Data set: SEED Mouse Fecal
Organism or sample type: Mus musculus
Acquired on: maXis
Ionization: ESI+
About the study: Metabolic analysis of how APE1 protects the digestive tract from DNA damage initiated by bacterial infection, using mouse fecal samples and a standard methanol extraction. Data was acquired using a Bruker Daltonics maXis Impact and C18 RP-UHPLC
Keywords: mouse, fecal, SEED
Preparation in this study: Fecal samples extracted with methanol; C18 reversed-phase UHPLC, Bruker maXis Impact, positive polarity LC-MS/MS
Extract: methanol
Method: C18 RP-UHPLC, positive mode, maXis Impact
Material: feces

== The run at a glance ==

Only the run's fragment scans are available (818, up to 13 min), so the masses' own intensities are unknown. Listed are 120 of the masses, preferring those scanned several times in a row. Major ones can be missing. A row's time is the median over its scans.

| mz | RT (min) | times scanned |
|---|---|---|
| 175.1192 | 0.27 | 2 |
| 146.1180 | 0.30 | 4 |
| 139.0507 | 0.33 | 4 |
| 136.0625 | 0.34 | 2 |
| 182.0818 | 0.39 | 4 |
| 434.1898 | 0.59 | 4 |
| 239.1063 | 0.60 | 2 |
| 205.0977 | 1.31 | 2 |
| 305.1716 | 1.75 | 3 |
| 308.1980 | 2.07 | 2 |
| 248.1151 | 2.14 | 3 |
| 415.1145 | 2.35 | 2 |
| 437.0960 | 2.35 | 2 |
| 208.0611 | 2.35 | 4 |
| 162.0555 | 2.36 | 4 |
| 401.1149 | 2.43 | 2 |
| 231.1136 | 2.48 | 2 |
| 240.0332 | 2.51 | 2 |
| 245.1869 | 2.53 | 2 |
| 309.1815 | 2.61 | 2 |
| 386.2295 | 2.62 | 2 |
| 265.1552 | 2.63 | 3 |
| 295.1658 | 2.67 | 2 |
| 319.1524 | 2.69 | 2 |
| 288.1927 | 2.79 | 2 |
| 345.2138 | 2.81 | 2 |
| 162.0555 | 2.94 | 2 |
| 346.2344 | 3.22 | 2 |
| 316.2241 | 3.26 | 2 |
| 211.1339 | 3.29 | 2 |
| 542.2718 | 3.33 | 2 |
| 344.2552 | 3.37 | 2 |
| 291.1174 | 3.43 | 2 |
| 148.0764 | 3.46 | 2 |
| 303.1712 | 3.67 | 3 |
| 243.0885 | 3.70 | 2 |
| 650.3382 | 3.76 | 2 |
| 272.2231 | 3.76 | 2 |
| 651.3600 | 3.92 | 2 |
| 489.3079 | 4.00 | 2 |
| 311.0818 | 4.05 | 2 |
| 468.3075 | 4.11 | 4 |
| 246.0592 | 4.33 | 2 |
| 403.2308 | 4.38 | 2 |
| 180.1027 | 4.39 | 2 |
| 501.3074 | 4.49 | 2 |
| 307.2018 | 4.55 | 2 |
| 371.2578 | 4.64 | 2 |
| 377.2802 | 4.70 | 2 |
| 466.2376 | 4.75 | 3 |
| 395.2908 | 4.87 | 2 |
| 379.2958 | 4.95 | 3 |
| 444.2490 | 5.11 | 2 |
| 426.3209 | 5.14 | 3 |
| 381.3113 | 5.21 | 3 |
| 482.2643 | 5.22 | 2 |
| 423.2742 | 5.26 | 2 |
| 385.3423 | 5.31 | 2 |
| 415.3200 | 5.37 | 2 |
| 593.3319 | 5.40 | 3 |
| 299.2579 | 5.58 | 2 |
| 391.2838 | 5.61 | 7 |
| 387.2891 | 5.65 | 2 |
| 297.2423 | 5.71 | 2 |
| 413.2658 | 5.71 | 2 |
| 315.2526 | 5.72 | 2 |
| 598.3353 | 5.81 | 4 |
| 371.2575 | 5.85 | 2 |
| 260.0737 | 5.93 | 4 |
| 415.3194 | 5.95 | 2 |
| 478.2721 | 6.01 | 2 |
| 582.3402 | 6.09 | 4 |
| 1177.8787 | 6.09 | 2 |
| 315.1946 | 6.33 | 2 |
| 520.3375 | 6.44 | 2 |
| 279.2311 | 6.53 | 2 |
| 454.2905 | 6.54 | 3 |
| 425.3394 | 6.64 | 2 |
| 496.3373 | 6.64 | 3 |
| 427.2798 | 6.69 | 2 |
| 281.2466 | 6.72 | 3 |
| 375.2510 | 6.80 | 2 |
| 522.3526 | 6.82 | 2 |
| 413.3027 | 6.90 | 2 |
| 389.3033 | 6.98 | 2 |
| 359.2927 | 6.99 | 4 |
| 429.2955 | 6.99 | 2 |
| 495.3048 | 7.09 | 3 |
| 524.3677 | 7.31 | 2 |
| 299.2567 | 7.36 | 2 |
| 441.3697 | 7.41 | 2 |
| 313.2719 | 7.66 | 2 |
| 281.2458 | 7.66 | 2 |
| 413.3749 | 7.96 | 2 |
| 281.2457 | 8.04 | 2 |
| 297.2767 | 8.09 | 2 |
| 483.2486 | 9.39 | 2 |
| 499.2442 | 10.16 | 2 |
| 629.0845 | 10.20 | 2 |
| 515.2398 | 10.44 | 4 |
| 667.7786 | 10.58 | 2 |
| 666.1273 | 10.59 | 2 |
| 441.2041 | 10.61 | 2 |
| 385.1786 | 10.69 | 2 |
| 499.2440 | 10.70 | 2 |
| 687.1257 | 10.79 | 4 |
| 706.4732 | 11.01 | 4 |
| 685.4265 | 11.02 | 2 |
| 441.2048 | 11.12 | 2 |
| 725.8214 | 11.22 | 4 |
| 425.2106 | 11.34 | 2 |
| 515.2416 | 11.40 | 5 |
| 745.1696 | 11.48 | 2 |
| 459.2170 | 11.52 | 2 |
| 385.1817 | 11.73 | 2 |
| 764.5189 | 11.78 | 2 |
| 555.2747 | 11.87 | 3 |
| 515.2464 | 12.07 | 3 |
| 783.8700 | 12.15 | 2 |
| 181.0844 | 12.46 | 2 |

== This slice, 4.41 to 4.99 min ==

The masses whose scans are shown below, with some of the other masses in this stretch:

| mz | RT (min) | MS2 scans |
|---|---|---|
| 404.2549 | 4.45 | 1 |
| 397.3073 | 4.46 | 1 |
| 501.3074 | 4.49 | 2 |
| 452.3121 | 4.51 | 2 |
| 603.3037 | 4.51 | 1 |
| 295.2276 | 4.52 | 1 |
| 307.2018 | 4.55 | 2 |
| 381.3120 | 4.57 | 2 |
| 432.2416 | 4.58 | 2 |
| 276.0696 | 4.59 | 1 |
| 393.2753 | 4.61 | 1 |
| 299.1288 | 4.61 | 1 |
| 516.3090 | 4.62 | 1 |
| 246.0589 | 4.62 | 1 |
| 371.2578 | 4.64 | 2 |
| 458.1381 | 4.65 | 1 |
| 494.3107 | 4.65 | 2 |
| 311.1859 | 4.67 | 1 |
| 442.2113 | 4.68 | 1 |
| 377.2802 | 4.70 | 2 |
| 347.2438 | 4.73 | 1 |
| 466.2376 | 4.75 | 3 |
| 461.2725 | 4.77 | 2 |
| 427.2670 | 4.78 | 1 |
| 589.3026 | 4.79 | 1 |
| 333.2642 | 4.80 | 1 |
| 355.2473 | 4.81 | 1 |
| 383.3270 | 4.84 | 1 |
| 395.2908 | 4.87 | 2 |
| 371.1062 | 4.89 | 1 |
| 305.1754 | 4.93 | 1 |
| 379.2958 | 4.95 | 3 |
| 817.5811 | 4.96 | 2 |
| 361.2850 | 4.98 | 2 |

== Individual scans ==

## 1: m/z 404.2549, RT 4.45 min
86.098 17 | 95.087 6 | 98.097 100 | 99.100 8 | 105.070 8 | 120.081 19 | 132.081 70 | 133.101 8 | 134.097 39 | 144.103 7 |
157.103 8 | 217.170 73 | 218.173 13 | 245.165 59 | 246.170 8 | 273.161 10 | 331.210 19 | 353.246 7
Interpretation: Small ions: 144.103 C7H14NO2+, 134.097 C9H12N+, 98.097 C6H12N+, 86.098 C5H12N+. Commonly read as 86.098 (leucine or isoleucine immonium), though other structures fit. Formula candidates: C20H39NO5P+ 0.12; C22H34N3O4+ 0.10.

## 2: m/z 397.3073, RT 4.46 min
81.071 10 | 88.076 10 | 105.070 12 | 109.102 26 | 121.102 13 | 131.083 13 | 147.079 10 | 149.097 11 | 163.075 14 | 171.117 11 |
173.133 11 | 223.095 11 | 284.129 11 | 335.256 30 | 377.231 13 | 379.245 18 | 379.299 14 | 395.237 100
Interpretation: Precursor loses H2O to 379.299. Small ions: 121.102 C9H13+, 109.102 C8H13+, 88.076 C4H10NO+, 81.071 C6H9+.

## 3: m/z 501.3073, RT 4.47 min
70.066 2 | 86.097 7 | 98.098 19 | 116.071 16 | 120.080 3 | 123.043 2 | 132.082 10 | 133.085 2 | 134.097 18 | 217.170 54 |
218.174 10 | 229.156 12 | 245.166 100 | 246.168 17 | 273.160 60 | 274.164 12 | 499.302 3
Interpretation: Small ions: 116.071 C5H10NO2+, 98.098 C6H12N+, 86.097 C5H12N+.

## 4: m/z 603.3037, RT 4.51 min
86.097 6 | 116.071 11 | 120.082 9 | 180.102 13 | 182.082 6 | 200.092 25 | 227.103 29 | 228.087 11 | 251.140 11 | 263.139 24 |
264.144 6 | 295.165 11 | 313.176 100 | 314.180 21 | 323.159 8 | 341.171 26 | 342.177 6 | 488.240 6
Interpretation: C30H43N4O9+; most likely C30H42N4O9 as [M+H]+. No structure assigned. This scan alone may not settle the call. Estimated probability 0.86.
Peaks: 86.097 C5H12N+; 116.071 C5H10NO2+; 120.082 C8H10N+; 180.102 C10H14NO2+; 182.082 C9H12NO3+; 200.092 C9H14NO4+; 227.103 C10H15N2O4+; 228.087 C10H14NO5+; 251.140 C13H19N2O3+; 263.139 C14H19N2O3+; 295.165 C15H23N2O4+; 488.240 C25H34N3O7+ (loss of C5H9NO2)

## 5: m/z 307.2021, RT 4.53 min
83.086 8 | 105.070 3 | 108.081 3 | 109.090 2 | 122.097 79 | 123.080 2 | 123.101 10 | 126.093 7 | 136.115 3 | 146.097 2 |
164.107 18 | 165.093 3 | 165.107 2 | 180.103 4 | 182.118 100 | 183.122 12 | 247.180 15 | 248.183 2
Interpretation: Tentative composition C17H27N2O3+. Estimated probability 0.51.
Peaks: 83.086 C6H11+; 122.097 C8H12N+ (loss of C9H15NO3); 126.093 C7H12NO+ (loss of C10H15NO2); 164.107 C10H14NO+ (loss of C7H13NO2); 180.103 C10H14NO2+ (loss of C7H13NO); 182.118 C10H16NO2+ (loss of C7H11NO); 247.180 C15H23N2O+ (loss of C2H4O2)

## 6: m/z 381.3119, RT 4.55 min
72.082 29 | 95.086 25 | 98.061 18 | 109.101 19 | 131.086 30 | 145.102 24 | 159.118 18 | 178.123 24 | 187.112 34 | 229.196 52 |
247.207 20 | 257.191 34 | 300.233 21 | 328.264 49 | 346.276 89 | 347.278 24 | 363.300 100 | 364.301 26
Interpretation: Tentative composition C22H41N2O3+. Estimated probability 0.69.
Peaks: 72.082 C4H10N+; 95.086 C7H11+; 98.061 C5H8NO+; 109.101 C8H13+; 131.086 C10H11+; 145.102 C11H13+; 159.118 C12H15+; 178.123 C11H16NO+; 187.112 C13H15O+; 247.207 C17H27O+ (loss of C5H14N2O2); 300.233 C20H30NO+; 328.264 C22H34NO+ (loss of 2 H2O + NH3); 346.276 C22H36NO2+ (loss of H2O + NH3); 363.300 C22H39N2O2+ (loss of H2O)

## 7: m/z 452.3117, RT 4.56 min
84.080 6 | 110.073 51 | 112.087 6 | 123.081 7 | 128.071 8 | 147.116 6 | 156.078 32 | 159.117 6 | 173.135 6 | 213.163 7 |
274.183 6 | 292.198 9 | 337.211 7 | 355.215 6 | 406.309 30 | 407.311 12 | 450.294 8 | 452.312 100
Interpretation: C24H42N3O5+; most likely C24H41N3O5 as [M+H]+. No structure assigned. This scan alone may not settle the call. Estimated probability 0.72.
Structure candidates for C24H41N3O5 [M+H]+, most likely first: O=C(O)CCCCCCCCCCCCCCCCC(=O)NC(Cc1cnc[nH]1)C(=O)O (in silico), p=0.12; something else, p=0.88
Peaks: 84.080 C5H10N+; 112.087 C5H10N3+; 128.071 C6H10NO2+; 147.116 C11H15+; 156.078 C6H10N3O2+; 159.117 C12H15+; 213.163 C16H21+; 274.183 C17H24NO2+ (loss of C7H18N2O3); 337.211 C18H29N2O4+ (loss of C6H13NO); 406.309 C23H40N3O3+ (loss of CH2O2); 452.312 C24H42N3O5+ precursor

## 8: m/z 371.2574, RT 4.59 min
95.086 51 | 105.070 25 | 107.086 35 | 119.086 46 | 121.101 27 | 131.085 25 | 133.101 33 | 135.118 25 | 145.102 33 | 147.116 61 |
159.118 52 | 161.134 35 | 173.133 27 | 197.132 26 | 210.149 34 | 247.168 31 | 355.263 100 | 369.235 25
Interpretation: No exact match. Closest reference: 1,3,12-Trihydroxycholan-24-oic acid, CC(CCC(=O)O)C1CCC2C3CCC4CC(O)CC(O)C4(C)C3CC(O)C12C ([M+H-2H2O]+ 373.2737), shifted by -2.0157 (-H2). That gives C24H35O3+. The formula is firmer than the structure.
Peaks: 95.086 C7H11+; 105.070 C8H9+; 107.086 C8H11+; 119.086 C9H11+; 121.101 C9H13+; 131.085 C10H11+; 133.101 C10H13+; 135.118 C10H15+; 145.102 C11H13+; 147.116 C11H15+; 159.118 C12H15+; 161.134 C12H17+; 173.133 C13H17+ (loss of C11H18O3); 197.132 C15H17+ (loss of C9H18O3); 247.168 C16H23O2+ (loss of C8H12O)

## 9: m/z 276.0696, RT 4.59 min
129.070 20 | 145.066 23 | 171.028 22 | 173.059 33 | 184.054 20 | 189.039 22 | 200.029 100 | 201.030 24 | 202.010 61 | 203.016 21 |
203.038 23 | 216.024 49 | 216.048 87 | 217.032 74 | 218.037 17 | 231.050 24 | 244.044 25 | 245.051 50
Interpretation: Tentative composition C14H14NO3S+. Estimated probability 0.89.
Peaks: 129.070 C10H9+ (loss of C4H5NO3S); 145.066 C10H9O+ (loss of C4H5NO2S); 171.028 C11H7S+ (loss of C3H7NO3); 173.059 C11H9O2+ (loss of C3H5NOS); 216.048 C12H10NOS+ (loss of C2H4O2); 217.032 C12H9O2S+ (loss of C2H5NO); 231.050 C13H11O2S+ (loss of CH3NO); 244.044 C13H10NO2S+ (loss of CH4O)

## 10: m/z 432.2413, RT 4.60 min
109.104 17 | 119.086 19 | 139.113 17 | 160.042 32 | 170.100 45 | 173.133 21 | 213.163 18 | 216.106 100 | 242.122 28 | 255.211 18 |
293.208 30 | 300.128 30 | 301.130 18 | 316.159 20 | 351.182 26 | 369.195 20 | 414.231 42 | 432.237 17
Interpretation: Tentative composition C21H38NO6S+. This scan alone may not settle the call. Estimated probability 0.72.
Peaks: 119.086 C9H11+; 139.113 C9H15O+; 160.042 C6H10NO2S+; 170.100 C9H16NS+; 173.133 C13H17+; 213.163 C16H21+; 216.106 C10H18NO2S+; 242.122 C12H20NO2S+ (loss of C9H18O4); 255.211 C19H27+; 293.208 C18H29O3+ (loss of C3H9NO3S); 300.128 C14H22NO4S+ (loss of C7H16O2); 316.159 C15H26NO4S+ (loss of C6H12O2); 351.182 C16H31O6S+ (loss of C5H7N); 414.231 C21H36NO5S+ (loss of H2O); 432.237 C21H38NO6S+ precursor

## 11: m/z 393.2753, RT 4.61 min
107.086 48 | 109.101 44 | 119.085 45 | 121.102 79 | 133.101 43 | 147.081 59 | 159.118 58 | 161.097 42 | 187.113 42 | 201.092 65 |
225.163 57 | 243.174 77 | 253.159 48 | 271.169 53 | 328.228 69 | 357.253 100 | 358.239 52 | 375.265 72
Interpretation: Precursor loses H2O to 375.265, H2O + NH3 to 358.239, 2 H2O to 357.253. Small ions: 121.102 C9H13+.

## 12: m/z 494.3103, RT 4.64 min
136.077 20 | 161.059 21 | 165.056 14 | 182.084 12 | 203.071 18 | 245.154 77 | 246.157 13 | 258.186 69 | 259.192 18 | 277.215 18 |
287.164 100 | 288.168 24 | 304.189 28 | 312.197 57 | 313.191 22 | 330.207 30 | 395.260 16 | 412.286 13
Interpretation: C27H44NO7+; most likely C27H43NO7 as [M+H]+. No structure assigned. This scan alone may not settle the call. Estimated probability 0.82.
Peaks: 136.077 C8H10NO+; 161.059 C10H9O2+; 165.056 C9H9O3+; 203.071 C12H11O3+; 245.154 C16H21O2+; 258.186 C17H24NO+; 277.215 C18H29O2+; 287.164 C18H23O3+; 304.189 C18H26NO3+ (loss of C9H18O4); 330.207 C20H28NO3+ (loss of C7H16O4); 395.260 C26H35O3+; 412.286 C26H38NO3+

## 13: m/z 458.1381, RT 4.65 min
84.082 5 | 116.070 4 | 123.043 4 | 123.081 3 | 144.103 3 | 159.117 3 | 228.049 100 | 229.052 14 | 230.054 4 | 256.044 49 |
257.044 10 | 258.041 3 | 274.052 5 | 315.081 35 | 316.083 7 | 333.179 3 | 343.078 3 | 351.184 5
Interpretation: Formula candidates: C22H24N3O6S+ 0.24.

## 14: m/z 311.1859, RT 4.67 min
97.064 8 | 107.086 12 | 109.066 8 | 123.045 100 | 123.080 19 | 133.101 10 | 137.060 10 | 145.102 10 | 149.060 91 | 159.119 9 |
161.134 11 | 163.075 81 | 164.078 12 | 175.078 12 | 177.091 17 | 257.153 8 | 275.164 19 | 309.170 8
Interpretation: Tentative composition C17H27O5+. Estimated probability 0.88.
Peaks: 97.064 C6H9O+; 107.086 C8H11+; 109.066 C7H9O+; 123.045 C7H7O2+ (loss of C10H20O3); 133.101 C10H13+ (loss of C7H14O5); 137.060 C8H9O2+ (loss of C9H18O3); 145.102 C11H13+ (loss of C6H14O5); 149.060 C9H9O2+ (loss of C8H18O3); 161.134 C12H17+ (loss of C5H10O5); 163.075 C10H11O2+ (loss of C7H16O3); 177.091 C11H13O2+ (loss of C6H14O3); 257.153 C17H21O2+ (loss of 3 H2O); 275.164 C17H23O3+ (loss of 2 H2O)

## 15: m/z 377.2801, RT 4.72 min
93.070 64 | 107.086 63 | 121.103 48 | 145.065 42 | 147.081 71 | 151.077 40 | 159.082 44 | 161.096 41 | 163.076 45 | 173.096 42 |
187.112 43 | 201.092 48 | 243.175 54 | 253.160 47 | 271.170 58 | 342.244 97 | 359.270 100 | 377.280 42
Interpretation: C22H37N2O3+; most likely C22H36N2O3 as [M+H]+. No structure assigned. Estimated probability 0.71.
Peaks: 93.070 C7H9+; 107.086 C8H11+; 121.103 C9H13+; 145.065 C10H9O+; 147.081 C10H11O+; 151.077 C9H11O2+; 159.082 C11H11O+; 161.096 C11H13O+; 163.076 C10H11O2+; 173.096 C12H13O+; 187.112 C13H15O+ (loss of C9H22N2O2); 201.092 C13H13O2+; 243.175 C17H23O+ (loss of C5H14N2O2); 342.244 C22H32NO2+ (loss of H2O + NH3); 359.270 C22H35N2O2+ (loss of H2O); 377.280 C22H37N2O3+ precursor

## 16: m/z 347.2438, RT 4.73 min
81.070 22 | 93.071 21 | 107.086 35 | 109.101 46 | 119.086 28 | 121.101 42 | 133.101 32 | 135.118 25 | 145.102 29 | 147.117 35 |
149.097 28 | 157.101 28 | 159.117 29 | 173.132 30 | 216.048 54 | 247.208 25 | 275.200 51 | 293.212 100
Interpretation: Precursor loses 3 H2O to 293.212. Small ions: 135.118 C10H15+, 93.071 C7H9+.

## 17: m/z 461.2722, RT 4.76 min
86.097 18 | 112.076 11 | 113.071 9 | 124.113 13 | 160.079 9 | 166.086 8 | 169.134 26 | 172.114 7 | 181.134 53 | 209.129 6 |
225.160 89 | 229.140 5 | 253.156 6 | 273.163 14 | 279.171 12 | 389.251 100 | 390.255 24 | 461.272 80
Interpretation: Small ions: 124.113 C8H14N+, 113.071 C5H9N2O+, 86.097 C5H12N+. Commonly read as 86.097 (leucine or isoleucine immonium), though other structures fit.

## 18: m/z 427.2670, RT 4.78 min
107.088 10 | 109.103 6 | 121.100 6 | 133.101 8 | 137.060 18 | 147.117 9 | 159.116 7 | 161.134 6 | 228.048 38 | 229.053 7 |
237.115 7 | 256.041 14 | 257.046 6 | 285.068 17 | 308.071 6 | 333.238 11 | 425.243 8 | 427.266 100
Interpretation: Small ions: 109.103 C8H13+.

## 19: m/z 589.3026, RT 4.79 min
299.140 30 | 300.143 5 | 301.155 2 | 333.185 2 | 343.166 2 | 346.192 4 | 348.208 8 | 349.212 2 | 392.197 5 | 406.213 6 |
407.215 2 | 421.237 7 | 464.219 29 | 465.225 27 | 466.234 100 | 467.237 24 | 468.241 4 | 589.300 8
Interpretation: C33H41N4O6+; most likely C33H40N4O6 as [M+H]+. No structure assigned. Estimated probability 0.85. Class: Tetrapyrroles and derivatives.
Structure candidates for C33H40N4O6 [M+H]+, most likely first: CC=C1C(=CC2=NC(=Cc3[nH]c(CC4NC(=O)C(CC)=C4C)c(C)c3CCC(=O)O)C(CCC(=O)O)=C2C)NC(=O)C1C (in silico), p=0.13; something else, p=0.87
Peaks: 346.192 C22H24N3O+; 348.208 C22H26N3O+; 465.225 C28H33O6+ (loss of C5H8N4); 589.300 C33H41N4O6+ precursor

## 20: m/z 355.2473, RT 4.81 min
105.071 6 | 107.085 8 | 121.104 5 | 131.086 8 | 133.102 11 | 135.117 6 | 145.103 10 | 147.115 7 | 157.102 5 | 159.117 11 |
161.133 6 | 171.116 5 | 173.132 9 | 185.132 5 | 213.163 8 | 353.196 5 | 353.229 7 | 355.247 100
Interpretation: C18H36NaO5+; most likely C18H36O5 as [M+Na]+. No structure assigned. Estimated probability 0.85. Class: Fatty Acyls. This ion alone may not settle the call.
Peaks: 105.071 C8H9+; 107.085 C8H11+; 131.086 C10H11+; 133.102 C10H13+; 135.117 C10H15+; 145.103 C11H13+; 157.102 C12H13+; 159.117 C12H15+; 161.133 C12H17+; 173.132 C13H17+; 213.163 C16H21+; 355.247 C18H36NaO5+ precursor

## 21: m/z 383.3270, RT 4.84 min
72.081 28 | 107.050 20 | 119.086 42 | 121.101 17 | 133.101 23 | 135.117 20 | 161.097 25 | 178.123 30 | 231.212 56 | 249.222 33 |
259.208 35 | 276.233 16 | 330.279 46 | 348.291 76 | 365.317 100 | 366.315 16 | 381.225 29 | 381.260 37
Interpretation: C22H43N2O3+; most likely C22H42N2O3 as [M+H]+. No structure assigned. This scan alone may not settle the call. Estimated probability 0.71.
Peaks: 72.081 C4H10N+; 107.050 C7H7O+; 119.086 C9H11+; 121.101 C9H13+; 133.101 C10H13+; 135.117 C10H15+; 161.097 C11H13O+; 178.123 C11H16NO+; 249.222 C17H29O+ (loss of C5H14N2O2); 330.279 C22H36NO+ (loss of 2 H2O + NH3); 348.291 C22H38NO2+ (loss of H2O + NH3); 365.317 C22H41N2O2+ (loss of H2O)

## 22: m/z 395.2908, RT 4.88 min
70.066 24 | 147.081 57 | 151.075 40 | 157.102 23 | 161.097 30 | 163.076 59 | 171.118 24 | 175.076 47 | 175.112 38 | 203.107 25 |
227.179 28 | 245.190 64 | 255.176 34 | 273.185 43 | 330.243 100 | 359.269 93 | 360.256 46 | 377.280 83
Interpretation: C22H39N2O4+; most likely C22H38N2O4 as [M+H]+. No structure assigned. This scan alone may not settle the call. Estimated probability 0.74.
Peaks: 70.066 C4H8N+; 147.081 C10H11O+; 151.075 C9H11O2+; 157.102 C12H13+; 161.097 C11H13O+; 163.076 C10H11O2+; 171.118 C13H15+; 175.076 C11H11O2+; 175.112 C12H15O+; 203.107 C13H15O2+; 245.190 C17H25O+ (loss of C5H14N2O3); 330.243 C21H32NO2+; 359.269 C22H35N2O2+ (loss of 2 H2O); 360.256 C22H34NO3+ (loss of H2O + NH3); 377.280 C22H37N2O3+ (loss of H2O)

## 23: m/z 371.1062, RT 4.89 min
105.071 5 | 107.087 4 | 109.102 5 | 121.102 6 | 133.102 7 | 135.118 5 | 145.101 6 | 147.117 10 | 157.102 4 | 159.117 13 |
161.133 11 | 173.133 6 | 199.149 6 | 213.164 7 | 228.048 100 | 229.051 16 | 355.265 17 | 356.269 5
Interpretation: Tentative composition C19H19N2O4S+. Estimated probability 0.65.
Peaks: 105.071 C8H9+; 107.087 C8H11+; 109.102 C8H13+; 121.102 C9H13+; 133.102 C10H13+; 145.101 C11H13+; 147.117 C11H15+; 157.102 C12H13+; 159.117 C12H15+; 228.048 C13H10NOS+ (loss of C6H9NO3)

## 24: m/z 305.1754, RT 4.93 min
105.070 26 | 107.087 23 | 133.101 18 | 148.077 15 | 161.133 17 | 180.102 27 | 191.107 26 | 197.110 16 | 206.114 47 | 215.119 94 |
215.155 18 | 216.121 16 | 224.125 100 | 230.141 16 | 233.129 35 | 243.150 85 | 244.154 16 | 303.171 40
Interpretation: Small ions: 107.087 C8H11+.

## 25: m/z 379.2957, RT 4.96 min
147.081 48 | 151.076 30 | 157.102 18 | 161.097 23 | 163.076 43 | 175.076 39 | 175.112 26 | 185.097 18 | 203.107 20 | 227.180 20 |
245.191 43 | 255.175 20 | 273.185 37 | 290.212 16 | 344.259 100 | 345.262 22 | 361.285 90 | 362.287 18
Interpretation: Tentative composition C22H39N2O3+. Estimated probability 0.54.
Peaks: 147.081 C10H11O+; 151.076 C9H11O2+; 157.102 C12H13+; 161.097 C11H13O+; 163.076 C10H11O2+; 175.076 C11H11O2+; 175.112 C12H15O+; 185.097 C13H13O+; 203.107 C13H15O2+; 245.191 C17H25O+ (loss of C5H14N2O2); 290.212 C18H28NO2+ (loss of C4H11NO); 344.259 C22H34NO2+ (loss of H2O + NH3); 361.285 C22H37N2O2+ (loss of H2O)

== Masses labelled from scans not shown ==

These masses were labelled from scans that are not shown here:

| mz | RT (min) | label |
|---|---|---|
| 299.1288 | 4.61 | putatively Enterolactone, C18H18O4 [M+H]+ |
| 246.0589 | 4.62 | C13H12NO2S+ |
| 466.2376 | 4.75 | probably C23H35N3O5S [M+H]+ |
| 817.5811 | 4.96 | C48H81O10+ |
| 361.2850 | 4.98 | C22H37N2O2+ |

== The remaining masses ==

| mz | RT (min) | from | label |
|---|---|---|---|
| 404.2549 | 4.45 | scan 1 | not assigned |
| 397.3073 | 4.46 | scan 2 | not assigned |
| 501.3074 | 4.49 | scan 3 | not assigned |
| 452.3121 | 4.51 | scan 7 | probably C24H41N3O5 [M+H]+ |
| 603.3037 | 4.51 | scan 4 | probably C30H42N4O9 [M+H]+ |
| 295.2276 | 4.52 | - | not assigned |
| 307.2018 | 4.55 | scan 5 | tentatively C17H27N2O3+ |
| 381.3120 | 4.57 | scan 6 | tentatively C22H41N2O3+ |
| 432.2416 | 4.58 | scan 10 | tentatively C21H38NO6S+ |
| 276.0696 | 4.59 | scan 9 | tentatively C14H14NO3S+ |
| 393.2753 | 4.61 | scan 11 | not assigned |
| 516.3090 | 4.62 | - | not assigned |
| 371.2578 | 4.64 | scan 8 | C24H35O3+ |
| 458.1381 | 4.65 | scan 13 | not assigned |
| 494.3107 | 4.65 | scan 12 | probably C27H43NO7 [M+H]+ |
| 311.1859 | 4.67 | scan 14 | tentatively C17H27O5+ |
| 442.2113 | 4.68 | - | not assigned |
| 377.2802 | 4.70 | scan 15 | probably C22H36N2O3 [M+H]+ |
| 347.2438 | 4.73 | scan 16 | not assigned |
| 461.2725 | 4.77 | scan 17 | not assigned |
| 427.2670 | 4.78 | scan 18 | not assigned |
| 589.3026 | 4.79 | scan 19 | probably C33H40N4O6 [M+H]+ |
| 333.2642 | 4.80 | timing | probably [M+H]+ of the molecule that gives 355.2473 (C18H36O5) |
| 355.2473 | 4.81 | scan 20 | probably C18H36O5 [M+Na]+ |
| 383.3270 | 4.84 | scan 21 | probably C22H42N2O3 [M+H]+ |
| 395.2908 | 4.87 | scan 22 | probably C22H38N2O4 [M+H]+ |
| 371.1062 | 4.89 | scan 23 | tentatively C19H19N2O4S+ |
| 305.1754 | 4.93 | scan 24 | not assigned |
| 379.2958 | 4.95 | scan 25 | tentatively C22H39N2O3+ |

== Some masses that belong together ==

- At 4.81 min, 2 masses probably come from one molecule, C18H36O5: 355.2473 [M+Na]+ and 333.2642 [M+H]+.